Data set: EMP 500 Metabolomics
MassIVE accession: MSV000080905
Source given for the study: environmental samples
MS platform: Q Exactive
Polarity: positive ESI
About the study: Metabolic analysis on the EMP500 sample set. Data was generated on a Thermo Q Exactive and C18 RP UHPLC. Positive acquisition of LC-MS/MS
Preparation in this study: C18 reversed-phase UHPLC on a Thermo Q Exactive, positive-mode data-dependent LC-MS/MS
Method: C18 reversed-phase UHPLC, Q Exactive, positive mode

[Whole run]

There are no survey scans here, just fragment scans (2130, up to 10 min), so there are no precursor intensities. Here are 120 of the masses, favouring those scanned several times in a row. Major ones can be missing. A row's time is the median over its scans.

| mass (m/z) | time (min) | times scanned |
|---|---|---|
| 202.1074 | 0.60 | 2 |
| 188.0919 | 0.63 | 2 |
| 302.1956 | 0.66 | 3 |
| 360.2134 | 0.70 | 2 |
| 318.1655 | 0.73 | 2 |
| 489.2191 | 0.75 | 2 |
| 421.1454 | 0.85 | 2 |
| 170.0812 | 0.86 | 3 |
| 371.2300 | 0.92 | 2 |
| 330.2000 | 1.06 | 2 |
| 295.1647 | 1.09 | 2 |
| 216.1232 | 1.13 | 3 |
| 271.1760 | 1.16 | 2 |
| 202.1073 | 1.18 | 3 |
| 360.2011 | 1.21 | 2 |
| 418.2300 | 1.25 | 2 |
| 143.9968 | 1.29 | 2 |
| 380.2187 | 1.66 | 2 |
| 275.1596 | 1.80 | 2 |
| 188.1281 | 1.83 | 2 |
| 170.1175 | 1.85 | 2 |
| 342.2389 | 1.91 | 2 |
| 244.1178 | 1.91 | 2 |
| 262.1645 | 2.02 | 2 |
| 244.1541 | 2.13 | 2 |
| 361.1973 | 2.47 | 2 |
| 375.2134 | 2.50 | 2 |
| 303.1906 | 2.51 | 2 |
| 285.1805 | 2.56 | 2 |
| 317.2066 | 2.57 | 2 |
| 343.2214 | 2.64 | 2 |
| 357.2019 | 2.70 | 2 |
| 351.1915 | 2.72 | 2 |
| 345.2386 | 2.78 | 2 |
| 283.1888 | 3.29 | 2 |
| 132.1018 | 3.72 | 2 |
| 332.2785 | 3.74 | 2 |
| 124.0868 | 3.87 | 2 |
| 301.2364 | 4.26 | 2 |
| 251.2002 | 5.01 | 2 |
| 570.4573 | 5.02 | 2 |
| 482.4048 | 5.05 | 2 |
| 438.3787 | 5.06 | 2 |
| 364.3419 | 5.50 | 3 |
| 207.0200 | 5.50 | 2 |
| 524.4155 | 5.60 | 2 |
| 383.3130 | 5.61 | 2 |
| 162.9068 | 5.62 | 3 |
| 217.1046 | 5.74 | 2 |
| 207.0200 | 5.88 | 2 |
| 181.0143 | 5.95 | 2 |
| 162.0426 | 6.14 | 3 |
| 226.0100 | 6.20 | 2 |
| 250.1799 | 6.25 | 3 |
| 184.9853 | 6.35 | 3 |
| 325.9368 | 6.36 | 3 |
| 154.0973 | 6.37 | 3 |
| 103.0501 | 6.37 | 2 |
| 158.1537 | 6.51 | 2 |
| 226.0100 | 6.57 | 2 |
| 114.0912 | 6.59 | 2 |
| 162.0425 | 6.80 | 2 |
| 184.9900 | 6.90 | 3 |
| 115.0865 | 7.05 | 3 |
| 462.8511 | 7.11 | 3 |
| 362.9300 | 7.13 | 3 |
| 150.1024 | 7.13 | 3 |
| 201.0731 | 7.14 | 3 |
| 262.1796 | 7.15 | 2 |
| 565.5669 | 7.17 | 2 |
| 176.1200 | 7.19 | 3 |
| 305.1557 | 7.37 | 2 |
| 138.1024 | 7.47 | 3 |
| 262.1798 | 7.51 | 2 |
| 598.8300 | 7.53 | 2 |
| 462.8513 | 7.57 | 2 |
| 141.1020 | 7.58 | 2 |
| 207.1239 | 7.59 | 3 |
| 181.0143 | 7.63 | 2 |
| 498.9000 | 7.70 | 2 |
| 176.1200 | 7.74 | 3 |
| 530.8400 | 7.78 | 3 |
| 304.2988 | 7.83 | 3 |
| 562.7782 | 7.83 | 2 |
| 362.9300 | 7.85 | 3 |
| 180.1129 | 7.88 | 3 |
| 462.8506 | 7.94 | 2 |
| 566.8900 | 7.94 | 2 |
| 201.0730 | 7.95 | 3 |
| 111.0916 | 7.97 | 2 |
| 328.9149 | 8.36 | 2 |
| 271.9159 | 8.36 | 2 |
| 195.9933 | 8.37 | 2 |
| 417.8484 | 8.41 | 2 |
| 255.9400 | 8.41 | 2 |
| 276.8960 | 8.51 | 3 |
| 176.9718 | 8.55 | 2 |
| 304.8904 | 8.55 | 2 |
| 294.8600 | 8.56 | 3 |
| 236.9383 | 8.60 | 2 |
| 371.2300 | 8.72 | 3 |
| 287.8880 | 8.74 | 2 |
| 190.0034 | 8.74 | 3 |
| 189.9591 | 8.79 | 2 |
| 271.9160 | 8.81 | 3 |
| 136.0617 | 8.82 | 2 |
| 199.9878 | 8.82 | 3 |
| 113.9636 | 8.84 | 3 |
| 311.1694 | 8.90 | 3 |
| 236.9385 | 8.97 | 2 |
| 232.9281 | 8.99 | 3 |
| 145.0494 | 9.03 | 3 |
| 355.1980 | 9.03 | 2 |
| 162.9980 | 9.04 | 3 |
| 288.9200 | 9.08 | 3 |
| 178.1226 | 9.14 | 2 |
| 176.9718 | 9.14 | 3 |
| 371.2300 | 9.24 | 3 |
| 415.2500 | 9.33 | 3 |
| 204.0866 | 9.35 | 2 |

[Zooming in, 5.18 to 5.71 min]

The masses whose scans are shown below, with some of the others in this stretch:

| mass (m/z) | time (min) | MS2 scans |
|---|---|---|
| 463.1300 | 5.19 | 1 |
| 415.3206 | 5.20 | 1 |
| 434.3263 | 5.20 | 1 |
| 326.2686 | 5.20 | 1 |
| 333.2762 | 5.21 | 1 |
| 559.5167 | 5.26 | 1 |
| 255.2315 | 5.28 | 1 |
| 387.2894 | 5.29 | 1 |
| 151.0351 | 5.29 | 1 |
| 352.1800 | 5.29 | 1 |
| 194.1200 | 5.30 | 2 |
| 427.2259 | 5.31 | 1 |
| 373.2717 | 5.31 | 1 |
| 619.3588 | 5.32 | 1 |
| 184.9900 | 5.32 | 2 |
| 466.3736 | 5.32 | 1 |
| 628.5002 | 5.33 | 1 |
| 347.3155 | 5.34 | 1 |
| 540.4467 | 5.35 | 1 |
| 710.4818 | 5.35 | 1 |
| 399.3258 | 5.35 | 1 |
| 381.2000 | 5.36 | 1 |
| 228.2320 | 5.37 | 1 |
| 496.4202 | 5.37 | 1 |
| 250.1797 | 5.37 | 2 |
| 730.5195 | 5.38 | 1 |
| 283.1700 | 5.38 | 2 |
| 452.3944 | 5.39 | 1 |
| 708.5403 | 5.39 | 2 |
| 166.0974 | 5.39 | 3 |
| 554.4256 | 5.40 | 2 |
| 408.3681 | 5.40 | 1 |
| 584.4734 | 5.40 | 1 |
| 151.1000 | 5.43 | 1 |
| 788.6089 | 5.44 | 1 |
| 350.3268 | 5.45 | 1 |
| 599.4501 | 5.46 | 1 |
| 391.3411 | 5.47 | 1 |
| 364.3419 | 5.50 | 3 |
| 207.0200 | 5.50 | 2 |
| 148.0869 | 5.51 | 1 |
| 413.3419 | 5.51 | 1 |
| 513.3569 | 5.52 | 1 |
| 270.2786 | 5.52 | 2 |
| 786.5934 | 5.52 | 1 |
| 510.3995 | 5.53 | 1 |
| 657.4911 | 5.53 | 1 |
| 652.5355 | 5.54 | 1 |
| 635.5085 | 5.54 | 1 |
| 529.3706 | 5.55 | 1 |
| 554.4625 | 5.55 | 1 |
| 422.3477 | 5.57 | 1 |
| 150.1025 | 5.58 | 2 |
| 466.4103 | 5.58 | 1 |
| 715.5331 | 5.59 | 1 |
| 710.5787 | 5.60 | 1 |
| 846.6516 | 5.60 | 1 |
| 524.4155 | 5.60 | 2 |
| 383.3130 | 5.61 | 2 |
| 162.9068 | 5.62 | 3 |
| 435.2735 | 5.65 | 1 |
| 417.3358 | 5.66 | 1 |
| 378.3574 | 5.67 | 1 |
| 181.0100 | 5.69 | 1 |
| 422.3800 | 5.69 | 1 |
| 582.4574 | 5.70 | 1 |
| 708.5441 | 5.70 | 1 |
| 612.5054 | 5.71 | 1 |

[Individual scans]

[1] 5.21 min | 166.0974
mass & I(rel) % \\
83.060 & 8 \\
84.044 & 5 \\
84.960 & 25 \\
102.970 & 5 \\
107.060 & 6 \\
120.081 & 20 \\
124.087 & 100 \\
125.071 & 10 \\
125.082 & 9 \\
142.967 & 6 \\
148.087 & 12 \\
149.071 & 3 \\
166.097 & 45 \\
Likely formula C8H11N3O ([M+H]+, ion C8H12N3O+). Estimated probability 0.84.
Annotated peaks:
  166.097 = C8H12N3O+ precursor
  148.087 = C8H10N3+ (loss of H2O)
  125.071 = C6H9N2O+ (loss of C2H3N)
  124.087 = C6H10N3+ (loss of C2H2O)
  107.060 = C6H7N2+ (loss of C2H5NO)
  84.044 = C4H6NO+ (loss of C4H6N2)
  83.060 = C4H7N2+ (loss of C4H5NO)

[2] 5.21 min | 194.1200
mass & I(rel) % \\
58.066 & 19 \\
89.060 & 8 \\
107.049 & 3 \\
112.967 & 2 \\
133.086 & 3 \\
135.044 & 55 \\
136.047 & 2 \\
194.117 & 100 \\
Likely formula C11H15NO2 ([M+H]+, ion C11H16NO2+). Estimated probability 0.83.
Annotated peaks:
  194.117 = C11H16NO2+ precursor
  135.044 = C8H7O2+ (loss of C3H9N)
  107.049 = C7H7O+ (loss of C4H9NO)
  58.066 = C3H8N+
Ranked candidates for C11H15NO2 [M+H]+:
  Butyl 4-aminobenzoate, CCCCOC(=O)c1ccc(N)cc1 0.20
  pentyl pyridine-4-carboxylate, CCCCCOC(=O)c1ccncc1 0.04
  other 0.76

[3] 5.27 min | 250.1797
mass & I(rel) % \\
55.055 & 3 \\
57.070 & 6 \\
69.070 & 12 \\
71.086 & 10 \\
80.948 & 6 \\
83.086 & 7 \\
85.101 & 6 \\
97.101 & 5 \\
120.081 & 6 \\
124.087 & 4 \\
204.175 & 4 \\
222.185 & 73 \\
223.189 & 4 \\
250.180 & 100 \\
Likely formula C15H23NO2 ([M+H]+, ion C15H24NO2+). Estimated probability 0.91. Class: Pyridines and derivatives.
Annotated peaks:
  250.180 = C15H24NO2+ precursor
  222.185 = C14H24NO+ (loss of CO)
  204.175 = C14H22N+ (loss of CH2O2)
  120.081 = C8H10N+
  97.101 = C7H13+
  85.101 = C6H13+
  83.086 = C6H11+
  71.086 = C5H11+
  69.070 = C5H9+
  57.070 = C4H9+
  55.055 = C4H7+
Ranked candidates for C15H23NO2 [M+H]+:
  5-nonylpyridine-2-carboxylic acid, CCCCCCCCCc1ccc(C(=O)O)nc1 0.17
  other 0.83

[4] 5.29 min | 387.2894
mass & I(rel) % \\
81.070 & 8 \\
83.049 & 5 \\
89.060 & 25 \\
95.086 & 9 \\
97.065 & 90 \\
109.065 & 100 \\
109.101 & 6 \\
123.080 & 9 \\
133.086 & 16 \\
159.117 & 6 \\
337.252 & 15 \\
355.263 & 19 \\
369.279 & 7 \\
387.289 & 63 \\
Likely formula C25H38O3 ([M+H]+, ion C25H39O3+). Estimated probability 0.99. Class: Steroids and steroid derivatives.
Annotated peaks:
  387.289 = C25H39O3+ precursor
  369.279 = C25H37O2+ (loss of H2O)
  355.263 = C24H35O2+ (loss of CH4O)
  337.252 = C24H33O+
  159.117 = C12H15+
  123.080 = C8H11O+
  109.101 = C8H13+
  109.065 = C7H9O+
  97.065 = C6H9O+
  95.086 = C7H11+
  83.049 = C5H7O+
  81.070 = C6H9+
Ranked candidates for C25H38O3 [M+H]+:
  COC(=O)CCC(C)C1CCC2C3CCC4=CC(=O)CCC4(C)C3CCC12C 0.13
  CC(CCC(=O)O)C1CCC2C1(C)CCC1C3(C)CCC(=O)C=C3CCC12C 0.04
  other 0.83

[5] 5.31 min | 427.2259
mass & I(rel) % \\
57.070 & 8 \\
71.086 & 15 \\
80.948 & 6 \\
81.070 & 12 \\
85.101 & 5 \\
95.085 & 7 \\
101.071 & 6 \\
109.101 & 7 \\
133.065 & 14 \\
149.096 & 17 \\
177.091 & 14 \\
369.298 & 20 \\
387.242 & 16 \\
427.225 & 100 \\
Low-mass fragments fit 149.096 C10H13O+, 109.101 C8H13+, 101.071 C4H9N2O+, 95.085 C7H11+, 85.101 C6H13+, 81.070 C6H9+, 71.086 C5H11+, 57.070 C4H9+.

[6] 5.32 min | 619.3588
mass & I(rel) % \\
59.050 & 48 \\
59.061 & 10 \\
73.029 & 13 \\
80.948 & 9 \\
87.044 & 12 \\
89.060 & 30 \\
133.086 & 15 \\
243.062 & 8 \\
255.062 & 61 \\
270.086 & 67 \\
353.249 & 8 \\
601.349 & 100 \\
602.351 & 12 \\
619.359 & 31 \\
Ion formula probably C36H52NaO7+. Estimated probability 0.65.
Annotated peaks:
  619.359 = C36H52NaO7+ precursor
  601.349 = C36H50NaO6+ (loss of H2O)
  353.249 = C24H33O2+
  270.086 = C14H15NaO4+•
  255.062 = C13H12NaO4+
  243.062 = C12H12NaO4+
  87.044 = C4H7O2+
  73.029 = C3H5O2+
  59.050 = C3H7O+

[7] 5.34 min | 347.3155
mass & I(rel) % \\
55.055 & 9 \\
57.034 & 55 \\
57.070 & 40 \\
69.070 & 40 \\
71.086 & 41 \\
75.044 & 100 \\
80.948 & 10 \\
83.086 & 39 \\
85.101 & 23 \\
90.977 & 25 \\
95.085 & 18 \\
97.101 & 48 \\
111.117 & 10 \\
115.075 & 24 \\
Likely formula C20H42O4 ([M+H]+, ion C20H43O4+). Estimated probability 0.97.
Annotated peaks:
  115.075 = C6H11O2+
  111.117 = C8H15+
  97.101 = C7H13+
  95.085 = C7H11+
  85.101 = C6H13+
  83.086 = C6H11+
  75.044 = C3H7O2+
  71.086 = C5H11+
  69.070 = C5H9+
  57.070 = C4H9+
  57.034 = C3H5O+
  55.055 = C4H7+
Ranked candidates for C20H42O4 [M+H]+:
  3-(2-hydroxyheptadecoxy)propane-1,2-diol, CCCCCCCCCCCCCCCC(O)COCC(O)CO 0.05
  1-O-(2R-methoxy-hexadecyl)-glycerol, CCCCCCCCCCCCCCC(COCC(O)CO)OC 0.05
  other 0.90

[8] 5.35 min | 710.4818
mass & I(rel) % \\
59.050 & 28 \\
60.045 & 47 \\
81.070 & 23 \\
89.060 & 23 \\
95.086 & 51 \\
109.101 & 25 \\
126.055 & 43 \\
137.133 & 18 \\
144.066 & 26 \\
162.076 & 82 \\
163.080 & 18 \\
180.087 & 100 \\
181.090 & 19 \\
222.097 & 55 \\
Likely formula C39H67NO10 ([M+H]+, ion C39H68NO10+). Estimated probability 0.75.
Annotated peaks:
  222.097 = C8H16NO6+
  180.087 = C6H14NO5+
  162.076 = C6H12NO4+
  144.066 = C6H10NO3+
  137.133 = C10H17+
  126.055 = C6H8NO2+
  109.101 = C8H13+
  95.086 = C7H11+
  81.070 = C6H9+
  60.045 = C2H6NO+
  59.050 = C3H7O+

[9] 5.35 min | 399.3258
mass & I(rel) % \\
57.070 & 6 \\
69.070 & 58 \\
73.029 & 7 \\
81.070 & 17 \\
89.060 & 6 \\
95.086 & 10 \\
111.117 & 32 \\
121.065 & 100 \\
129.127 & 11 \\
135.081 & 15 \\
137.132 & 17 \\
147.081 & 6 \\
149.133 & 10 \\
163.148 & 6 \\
Likely formula C27H42O2 ([M+H]+, ion C27H43O2+). Estimated probability 0.83. Class: Steroids and steroid derivatives.
Annotated peaks:
  163.148 = C12H19+
  149.133 = C11H17+
  147.081 = C10H11O+
  137.132 = C10H17+
  135.081 = C9H11O+
  129.127 = C8H17O+
  121.065 = C8H9O+
  111.117 = C8H15+
  95.086 = C7H11+
  81.070 = C6H9+
  73.029 = C3H5O2+
  69.070 = C5H9+
  57.070 = C4H9+
Ranked candidates for C27H42O2 [M+H]+:
  CC(C)CCCC(C)(O)C1CCC2C3CCC4=CC(=O)C=CC4(C)C3CCC21C 0.17
  25-hydroxycholest-1,4-dien-3-one, CC(CCCC(C)(C)O)C1CCC2C3CCC4=CC(=O)C=CC4(C)C3CCC12C 0.06
  other 0.77

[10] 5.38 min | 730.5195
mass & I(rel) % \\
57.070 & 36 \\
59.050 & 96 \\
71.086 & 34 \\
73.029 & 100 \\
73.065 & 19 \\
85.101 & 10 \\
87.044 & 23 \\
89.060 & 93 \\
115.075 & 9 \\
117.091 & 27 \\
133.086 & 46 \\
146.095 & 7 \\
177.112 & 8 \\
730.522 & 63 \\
Low-mass fragments fit 89.060 C4H9O2+, 87.044 C4H7O2+, 85.101 C6H13+, 73.065 C4H9O+, 73.029 C3H5O2+, 71.086 C5H11+, 59.050 C3H7O+, 57.070 C4H9+.

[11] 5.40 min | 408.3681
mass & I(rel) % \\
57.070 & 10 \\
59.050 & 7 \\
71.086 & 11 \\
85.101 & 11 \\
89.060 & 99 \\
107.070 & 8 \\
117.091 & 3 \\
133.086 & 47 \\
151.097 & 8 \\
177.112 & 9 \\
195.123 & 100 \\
[M+NH4]+ of C22H46O5; a weak lead is 2-[2-[2-(2-tetradecoxyethoxy)ethoxy]ethoxy]ethanol, CCCCCCCCCCCCCCOCCOCCOCCOCCO or something close to it. Estimated probability 0.63. Class: Organooxygen compounds.
Annotated peaks:
  195.123 = C8H19O5+
  151.097 = C6H15O4+
  107.070 = C4H11O3+
  85.101 = C6H13+
  71.086 = C5H11+
  59.050 = C3H7O+
  57.070 = C4H9+

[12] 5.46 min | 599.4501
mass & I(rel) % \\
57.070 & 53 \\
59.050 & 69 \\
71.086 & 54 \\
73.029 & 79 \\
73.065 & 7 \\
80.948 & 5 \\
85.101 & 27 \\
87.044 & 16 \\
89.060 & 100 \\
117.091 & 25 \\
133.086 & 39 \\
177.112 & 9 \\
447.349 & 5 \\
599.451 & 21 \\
Formula candidates: C34H63O8+ 0.65. Top candidate: [M+H]+ of C34H62O8. If C34H63O8+: assigned product ions: 117.091 C6H13O2+, 87.044 C4H7O2+, 85.101 C6H13+, 73.065 C4H9O+, 73.029 C3H5O2+, 71.086 C5H11+, 59.050 C3H7O+, 57.070 C4H9+.

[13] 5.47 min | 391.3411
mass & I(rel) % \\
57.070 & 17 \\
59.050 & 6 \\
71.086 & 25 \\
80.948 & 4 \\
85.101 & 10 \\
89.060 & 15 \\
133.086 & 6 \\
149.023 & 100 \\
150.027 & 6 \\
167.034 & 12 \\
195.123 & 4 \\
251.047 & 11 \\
Appears at about the same time as scan 11, and together they fit one molecule, C22H46O5, as [M+NH4]+ there and [M+H]+ here. So this ion is probably C22H47O5+.

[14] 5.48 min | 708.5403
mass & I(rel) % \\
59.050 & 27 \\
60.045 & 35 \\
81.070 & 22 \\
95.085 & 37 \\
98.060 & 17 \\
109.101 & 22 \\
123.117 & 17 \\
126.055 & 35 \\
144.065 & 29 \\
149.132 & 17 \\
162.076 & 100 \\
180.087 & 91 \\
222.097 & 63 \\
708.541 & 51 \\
Level 3: C41H73NO8 | [M+H]+ | Bacteriohopanetetrol carbapseudopentose ether or isomer | CC(CCC(O)C(O)C(O)COC1C(N)C(O)C(O)C1(O)CO)C1CCC2(C)C1CCC1(C)C2CCC2C3(C)CCCC(C)(C)C3CCC21C. Class: Prenol lipids.
Annotated peaks:
  708.541 = C41H74NO8+ precursor
  222.097 = C8H16NO6+
  180.087 = C6H14NO5+
  162.076 = C6H12NO4+
  149.132 = C11H17+
  144.065 = C6H10NO3+
  126.055 = C6H8NO2+
  123.117 = C9H15+
  109.101 = C8H13+
  95.085 = C7H11+
  81.070 = C6H9+

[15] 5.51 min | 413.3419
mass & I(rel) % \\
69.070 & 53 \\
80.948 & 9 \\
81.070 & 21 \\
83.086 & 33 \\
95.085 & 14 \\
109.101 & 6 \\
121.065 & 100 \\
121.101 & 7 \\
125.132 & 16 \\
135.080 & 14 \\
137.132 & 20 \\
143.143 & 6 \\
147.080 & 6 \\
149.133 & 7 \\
Ion formula probably C28H45O2+. Estimated probability 0.83.
Annotated peaks:
  149.133 = C11H17+
  147.080 = C10H11O+
  143.143 = C9H19O+
  137.132 = C10H17+
  135.080 = C9H11O+
  125.132 = C9H17+
  121.101 = C9H13+
  121.065 = C8H9O+
  109.101 = C8H13+
  95.085 = C7H11+
  83.086 = C6H11+
  81.070 = C6H9+
  69.070 = C5H9+
Ranked candidates:
  Cc1ccc(O)cc1CCC1(O)C(O)CCC2(C)C(C(C)CCC(C)C(C)C)CCC21 as [M+H-H2O]+ 0.08
  CC(C)CCCCC(C)(O)C1CCC2C3CCC4=CC(=O)C=CC4(C)C3CCC21C as [M+H]+ (in silico) 0.03
  other 0.89

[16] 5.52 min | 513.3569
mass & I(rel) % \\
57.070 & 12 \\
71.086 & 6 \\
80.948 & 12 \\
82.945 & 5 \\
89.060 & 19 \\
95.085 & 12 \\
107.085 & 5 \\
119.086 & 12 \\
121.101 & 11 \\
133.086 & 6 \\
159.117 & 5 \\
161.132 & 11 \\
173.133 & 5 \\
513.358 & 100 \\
Tentatively AKBA, CC(=O)OC1CCC2(C)C(CCC3(C)C2C(=O)C=C2C4C(C)C(C)CCC4(C)CCC23C)C1(C)C(=O)O (C32H48O5, [M+H]+). Estimated probability 0.52. Class: Prenol lipids.
Annotated peaks:
  513.358 = C32H49O5+ precursor
  173.133 = C13H17+
  161.132 = C12H17+
  159.117 = C12H15+
  121.101 = C9H13+
  119.086 = C9H11+
  107.085 = C8H11+
  95.085 = C7H11+
  71.086 = C5H11+
  57.070 = C4H9+
Ranked candidates for C32H48O5 [M+H]+:
  AKBA, CC(=O)OC1CCC2(C)C(CCC3(C)C2C(=O)C=C2C4C(C)C(C)CCC4(C)CCC23C)C1(C)C(=O)O 0.52
  CC(=O)OC1CCC2(C)C(CCC3C4(C)CCC5(C)CCC(C)C(C)C5C4=CC(=O)C32C)C1(C)C(=O)O 0.13
  other 0.35

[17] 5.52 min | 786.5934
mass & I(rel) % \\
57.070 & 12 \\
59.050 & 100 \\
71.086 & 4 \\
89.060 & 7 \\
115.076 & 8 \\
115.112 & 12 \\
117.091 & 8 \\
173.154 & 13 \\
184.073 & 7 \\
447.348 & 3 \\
Low-mass fragments fit 117.091 C6H13O2+, 115.076 C6H11O2+, 89.060 C4H9O2+, 59.050 C3H7O+, 57.070 C4H9+.

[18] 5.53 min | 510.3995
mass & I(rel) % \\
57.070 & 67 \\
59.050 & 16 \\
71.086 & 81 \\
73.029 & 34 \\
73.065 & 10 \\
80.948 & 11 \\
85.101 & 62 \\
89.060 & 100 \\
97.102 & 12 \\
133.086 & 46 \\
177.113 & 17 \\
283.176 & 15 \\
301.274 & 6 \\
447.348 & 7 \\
Ion formula probably C26H56NO8+. Estimated probability 0.58.
Annotated peaks:
  301.274 = C18H37O3+
  283.176 = C12H27O7+
  177.113 = C8H17O4+
  133.086 = C6H13O3+
  97.102 = C7H13+
  89.060 = C4H9O2+
  85.101 = C6H13+
  73.065 = C4H9O+
  73.029 = C3H5O2+
  71.086 = C5H11+
  59.050 = C3H7O+
  57.070 = C4H9+

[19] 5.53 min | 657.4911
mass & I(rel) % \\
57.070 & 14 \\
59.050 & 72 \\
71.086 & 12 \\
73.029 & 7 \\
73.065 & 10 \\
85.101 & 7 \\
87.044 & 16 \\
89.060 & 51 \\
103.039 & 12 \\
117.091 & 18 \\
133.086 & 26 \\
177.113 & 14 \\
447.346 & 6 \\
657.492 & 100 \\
Low-mass fragments fit 117.091 C6H13O2+, 103.039 C4H7O3+, 89.060 C4H9O2+, 87.044 C4H7O2+, 85.101 C6H13+, 73.065 C4H9O+, 73.029 C3H5O2+, 71.086 C5H11+, 59.050 C3H7O+, 57.070 C4H9+. Formula candidates: C37H69O9+ 0.43.

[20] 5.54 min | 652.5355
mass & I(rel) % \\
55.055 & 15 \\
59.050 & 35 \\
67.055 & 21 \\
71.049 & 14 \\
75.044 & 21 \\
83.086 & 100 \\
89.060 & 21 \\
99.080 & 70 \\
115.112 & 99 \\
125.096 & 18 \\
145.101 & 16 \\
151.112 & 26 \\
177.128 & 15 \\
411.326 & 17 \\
Low-mass fragments fit 151.112 C10H15O+, 145.101 C11H13+, 89.060 C4H9O2+, 83.086 C6H11+, 75.044 C3H7O2+, 71.049 C4H7O+, 67.055 C5H7+, 59.050 C3H7O+, 55.055 C4H7+. Formula candidates: C35H74NO9+ 0.36.

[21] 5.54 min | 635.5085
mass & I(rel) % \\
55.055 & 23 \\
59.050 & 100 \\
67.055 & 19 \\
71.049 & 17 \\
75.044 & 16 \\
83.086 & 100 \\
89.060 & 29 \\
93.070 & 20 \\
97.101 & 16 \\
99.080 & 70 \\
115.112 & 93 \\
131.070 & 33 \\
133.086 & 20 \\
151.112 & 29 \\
Low-mass fragments fit 133.086 C6H13O3+, 131.070 C6H11O3+, 97.101 C7H13+, 93.070 C7H9+, 89.060 C4H9O2+, 83.086 C6H11+, 75.044 C3H7O2+, 71.049 C4H7O+, 67.055 C5H7+, 59.050 C3H7O+, 55.055 C4H7+. Formula candidates: C35H71O9+ 0.48.

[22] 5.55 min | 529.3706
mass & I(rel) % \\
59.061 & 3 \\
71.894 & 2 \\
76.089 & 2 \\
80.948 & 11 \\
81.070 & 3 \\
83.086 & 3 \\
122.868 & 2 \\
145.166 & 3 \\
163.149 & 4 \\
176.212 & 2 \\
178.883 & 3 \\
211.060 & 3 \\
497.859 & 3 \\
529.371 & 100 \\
Ion formula probably C27H54NaO8+. Another ion of the same compound would help confirm this.

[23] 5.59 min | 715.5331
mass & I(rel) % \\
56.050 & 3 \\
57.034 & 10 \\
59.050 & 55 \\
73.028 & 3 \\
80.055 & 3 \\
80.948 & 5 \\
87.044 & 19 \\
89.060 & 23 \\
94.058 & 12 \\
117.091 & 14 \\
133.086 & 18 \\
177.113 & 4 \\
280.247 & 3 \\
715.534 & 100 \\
Likely formula C19H38O5 ([2M+Na]+, ion C38H76NaO10+). Another ion of the same compound would help confirm this. Estimated probability 0.71.
Annotated peaks:
  715.534 = C38H76NaO10+ precursor
  117.091 = C6H13O2+
  87.044 = C4H7O2+
  73.028 = C3H5O2+
  59.050 = C3H7O+
  57.034 = C3H5O+

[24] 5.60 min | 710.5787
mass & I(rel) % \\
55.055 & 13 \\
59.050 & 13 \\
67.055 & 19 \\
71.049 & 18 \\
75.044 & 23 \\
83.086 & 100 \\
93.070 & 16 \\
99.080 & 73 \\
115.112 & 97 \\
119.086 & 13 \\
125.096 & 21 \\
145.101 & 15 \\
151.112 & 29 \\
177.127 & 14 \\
Appears at about the same time as scan 23, and the two masses fit one molecule, C19H38O5, as [2M+Na]+ there and [2M+NH4]+ here. Going by this scan only: Low-mass fragments fit 145.101 C11H13+, 119.086 C9H11+, 93.070 C7H9+, 83.086 C6H11+, 75.044 C3H7O2+, 71.049 C4H7O+, 67.055 C5H7+, 59.050 C3H7O+, 55.055 C4H7+. Formula candidates: C38H80NO10+ 0.20.

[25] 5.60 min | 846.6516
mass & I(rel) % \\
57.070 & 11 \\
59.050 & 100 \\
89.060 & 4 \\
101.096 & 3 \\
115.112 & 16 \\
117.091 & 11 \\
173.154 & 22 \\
Ion formula probably C43H92NO14+. This spectrum alone may not be enough to confirm it. Estimated probability 0.56.
Annotated peaks:
  173.154 = C10H21O2+
  117.091 = C6H13O2+
  115.112 = C7H15O+
  59.050 = C3H7O+
  57.070 = C4H9+

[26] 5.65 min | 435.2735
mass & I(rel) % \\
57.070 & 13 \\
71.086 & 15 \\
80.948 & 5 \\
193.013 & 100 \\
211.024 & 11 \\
Formula candidates: C25H39O6+ 0.87. Top candidate: [M+H]+ of C25H38O6. If C25H39O6+: fragment formulas: 211.024 C9H7O6+, 193.013 C9H5O5+, 71.086 C5H11+, 57.070 C4H9+.

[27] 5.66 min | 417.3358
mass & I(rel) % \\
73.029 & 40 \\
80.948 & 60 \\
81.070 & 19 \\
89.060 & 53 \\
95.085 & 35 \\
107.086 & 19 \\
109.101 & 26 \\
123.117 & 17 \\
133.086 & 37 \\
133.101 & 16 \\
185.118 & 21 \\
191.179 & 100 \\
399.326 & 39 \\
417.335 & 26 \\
Composition C27H45O3+; not identified further. Estimated probability 0.98. Class: Prenol lipids.
Annotated peaks:
  417.335 = C27H45O3+ precursor
  399.326 = C27H43O2+ (loss of H2O)
  191.179 = C14H23+
  185.118 = C10H17O3+
  133.101 = C10H13+
  123.117 = C9H15+
  109.101 = C8H13+
  107.086 = C8H11+
  95.085 = C7H11+
  81.070 = C6H9+
  73.029 = C3H5O2+

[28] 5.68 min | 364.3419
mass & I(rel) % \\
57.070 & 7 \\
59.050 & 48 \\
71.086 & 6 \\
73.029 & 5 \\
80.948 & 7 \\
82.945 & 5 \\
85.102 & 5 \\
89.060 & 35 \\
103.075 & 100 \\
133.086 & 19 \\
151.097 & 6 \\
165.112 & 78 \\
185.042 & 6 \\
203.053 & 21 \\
Likely formula C20H42O4 ([M+NH4]+, ion C20H46NO4+). Estimated probability 0.94. Class: Organooxygen compounds.
Annotated peaks:
  165.112 = C7H17O4+
  151.097 = C6H15O4+
  103.075 = C5H11O2+
  85.102 = C6H13+
  73.029 = C3H5O2+
  71.086 = C5H11+
  59.050 = C3H7O+
  57.070 = C4H9+
Ranked candidates for C20H42O4 [M+NH4]+:
  1-[2-[2-(2-methoxyethoxy)ethoxy]ethoxy]tridecane, CCCCCCCCCCCCCOCCOCCOCCOC 0.49
  CCCCCCCCCCCC(C)OCCOCCOCCOC (in silico) 0.04
  other 0.47

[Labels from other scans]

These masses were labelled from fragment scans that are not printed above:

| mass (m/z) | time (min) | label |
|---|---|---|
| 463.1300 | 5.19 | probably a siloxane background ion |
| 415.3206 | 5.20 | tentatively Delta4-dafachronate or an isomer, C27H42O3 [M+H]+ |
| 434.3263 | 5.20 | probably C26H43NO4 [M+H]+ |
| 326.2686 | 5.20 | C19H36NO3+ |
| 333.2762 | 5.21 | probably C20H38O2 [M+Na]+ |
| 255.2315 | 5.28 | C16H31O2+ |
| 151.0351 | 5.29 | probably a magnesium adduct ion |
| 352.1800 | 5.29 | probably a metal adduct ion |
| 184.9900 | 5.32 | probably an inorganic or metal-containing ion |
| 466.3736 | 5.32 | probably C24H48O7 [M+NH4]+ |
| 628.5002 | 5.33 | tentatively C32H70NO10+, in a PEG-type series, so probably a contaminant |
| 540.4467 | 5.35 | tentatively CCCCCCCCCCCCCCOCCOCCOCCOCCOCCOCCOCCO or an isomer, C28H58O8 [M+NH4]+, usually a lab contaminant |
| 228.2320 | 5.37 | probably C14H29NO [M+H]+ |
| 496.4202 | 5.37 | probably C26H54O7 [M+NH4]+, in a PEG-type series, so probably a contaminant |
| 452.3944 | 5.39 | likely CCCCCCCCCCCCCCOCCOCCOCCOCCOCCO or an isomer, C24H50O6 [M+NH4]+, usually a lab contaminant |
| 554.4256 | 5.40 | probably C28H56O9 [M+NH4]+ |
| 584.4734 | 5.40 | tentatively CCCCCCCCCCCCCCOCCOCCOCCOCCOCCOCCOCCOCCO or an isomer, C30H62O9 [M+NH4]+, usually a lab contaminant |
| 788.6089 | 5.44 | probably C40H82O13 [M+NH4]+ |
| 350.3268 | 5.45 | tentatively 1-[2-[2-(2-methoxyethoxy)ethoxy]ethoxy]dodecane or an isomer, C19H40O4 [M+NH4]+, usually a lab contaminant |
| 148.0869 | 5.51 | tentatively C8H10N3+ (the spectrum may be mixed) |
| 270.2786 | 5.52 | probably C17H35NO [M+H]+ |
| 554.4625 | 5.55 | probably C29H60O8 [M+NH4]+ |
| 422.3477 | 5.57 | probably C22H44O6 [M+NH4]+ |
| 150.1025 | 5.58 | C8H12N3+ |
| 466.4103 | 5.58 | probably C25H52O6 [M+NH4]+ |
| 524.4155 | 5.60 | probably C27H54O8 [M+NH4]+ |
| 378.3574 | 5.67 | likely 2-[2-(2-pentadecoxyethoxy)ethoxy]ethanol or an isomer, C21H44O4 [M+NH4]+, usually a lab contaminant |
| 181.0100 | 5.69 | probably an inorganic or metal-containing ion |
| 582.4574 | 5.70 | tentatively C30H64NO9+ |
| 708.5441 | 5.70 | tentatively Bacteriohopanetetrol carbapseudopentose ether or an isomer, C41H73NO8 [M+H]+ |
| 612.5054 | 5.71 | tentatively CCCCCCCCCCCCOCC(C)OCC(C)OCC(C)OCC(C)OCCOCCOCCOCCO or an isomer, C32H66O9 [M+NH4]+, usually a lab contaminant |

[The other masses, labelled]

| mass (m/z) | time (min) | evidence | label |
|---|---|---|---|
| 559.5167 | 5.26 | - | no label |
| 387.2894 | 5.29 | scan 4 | probably C25H38O3 [M+H]+ |
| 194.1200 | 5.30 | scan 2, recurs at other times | probably C11H15NO2 [M+H]+ (perhaps background, or a peak's tail) |
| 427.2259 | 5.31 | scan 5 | no label |
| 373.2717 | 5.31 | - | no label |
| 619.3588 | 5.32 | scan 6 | tentatively C36H52NaO7+ |
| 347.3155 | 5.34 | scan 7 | probably C20H42O4 [M+H]+ |
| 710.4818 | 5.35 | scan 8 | probably C39H67NO10 [M+H]+ |
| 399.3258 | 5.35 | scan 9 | probably C27H42O2 [M+H]+ |
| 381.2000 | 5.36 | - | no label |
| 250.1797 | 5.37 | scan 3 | probably C15H23NO2 [M+H]+ |
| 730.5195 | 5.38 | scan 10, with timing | probably [M+Na]+ of the molecule that gives 708.5403 (C41H73NO8) |
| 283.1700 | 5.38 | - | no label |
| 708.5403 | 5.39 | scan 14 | tentatively Bacteriohopanetetrol carbapseudopentose ether or an isomer, C41H73NO8 [M+H]+ |
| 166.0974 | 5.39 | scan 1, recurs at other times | probably C8H11N3O [M+H]+ (perhaps background, or a peak's tail) |
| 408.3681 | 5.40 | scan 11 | tentatively 2-[2-[2-(2-tetradecoxyethoxy)ethoxy]ethoxy]ethanol or an isomer, C22H46O5 [M+NH4]+, usually a lab contaminant |
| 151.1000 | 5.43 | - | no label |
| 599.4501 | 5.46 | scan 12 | no label |
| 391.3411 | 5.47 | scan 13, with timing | probably [M+H]+ of the molecule that gives 408.3681 (C22H46O5), usually a lab contaminant |
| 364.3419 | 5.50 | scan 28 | probably C20H42O4 [M+NH4]+, in a PEG-type series, so probably a contaminant |
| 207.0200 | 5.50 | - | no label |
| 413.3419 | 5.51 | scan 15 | tentatively C28H45O2+ |
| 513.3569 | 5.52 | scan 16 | tentatively AKBA, C32H48O5 [M+H]+ |
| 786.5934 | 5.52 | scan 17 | no label |
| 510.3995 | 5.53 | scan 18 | tentatively C26H56NO8+ |
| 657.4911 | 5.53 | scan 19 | no label |
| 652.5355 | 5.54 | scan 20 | no label |
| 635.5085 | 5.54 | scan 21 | no label |
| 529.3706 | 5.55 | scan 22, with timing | probably [M+Na]+ of the molecule that gives 524.4155 (C27H54O8) |
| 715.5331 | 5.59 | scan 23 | probably C19H38O5 [2M+Na]+ |
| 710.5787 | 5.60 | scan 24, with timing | probably [2M+NH4]+ of the molecule that gives 715.5331 (C19H38O5) |
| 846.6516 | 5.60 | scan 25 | tentatively C43H92NO14+ |
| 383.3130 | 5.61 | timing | probably [M+Na]+ of the molecule that gives 378.3574 (likely 2-[2-(2-pentadecoxyethoxy)ethoxy]ethanol or an isomer), usually a lab contaminant |
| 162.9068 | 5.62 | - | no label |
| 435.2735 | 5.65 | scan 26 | no label |
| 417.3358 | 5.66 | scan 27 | C27H45O3+ |
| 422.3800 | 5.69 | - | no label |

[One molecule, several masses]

- At 5.39 min, 2 masses probably come from one molecule, tentatively Bacteriohopanetetrol carbapseudopentose ether or an isomer (C41H73NO8): 708.5403 [M+H]+ and 730.5195 [M+Na]+.
- At 5.40 min, 2 masses probably come from one molecule, tentatively 2-[2-[2-(2-tetradecoxyethoxy)ethoxy]ethoxy]ethanol or an isomer (C22H46O5), usually a lab contaminant: 408.3681 [M+NH4]+ and 391.3411 [M+H]+.
- At 5.59 min, 2 masses probably come from one molecule, C19H38O5: 715.5331 [2M+Na]+ and 710.5787 [2M+NH4]+.
- At 5.60 min, 2 masses probably come from one molecule, C27H54O8: 524.4155 [M+NH4]+ and 529.3706 [M+Na]+.
- At 5.67 min, 2 masses probably come from one molecule, likely 2-[2-(2-pentadecoxyethoxy)ethoxy]ethanol or an isomer (C21H44O4), usually a lab contaminant: 378.3574 [M+NH4]+ and 383.3130 [M+Na]+.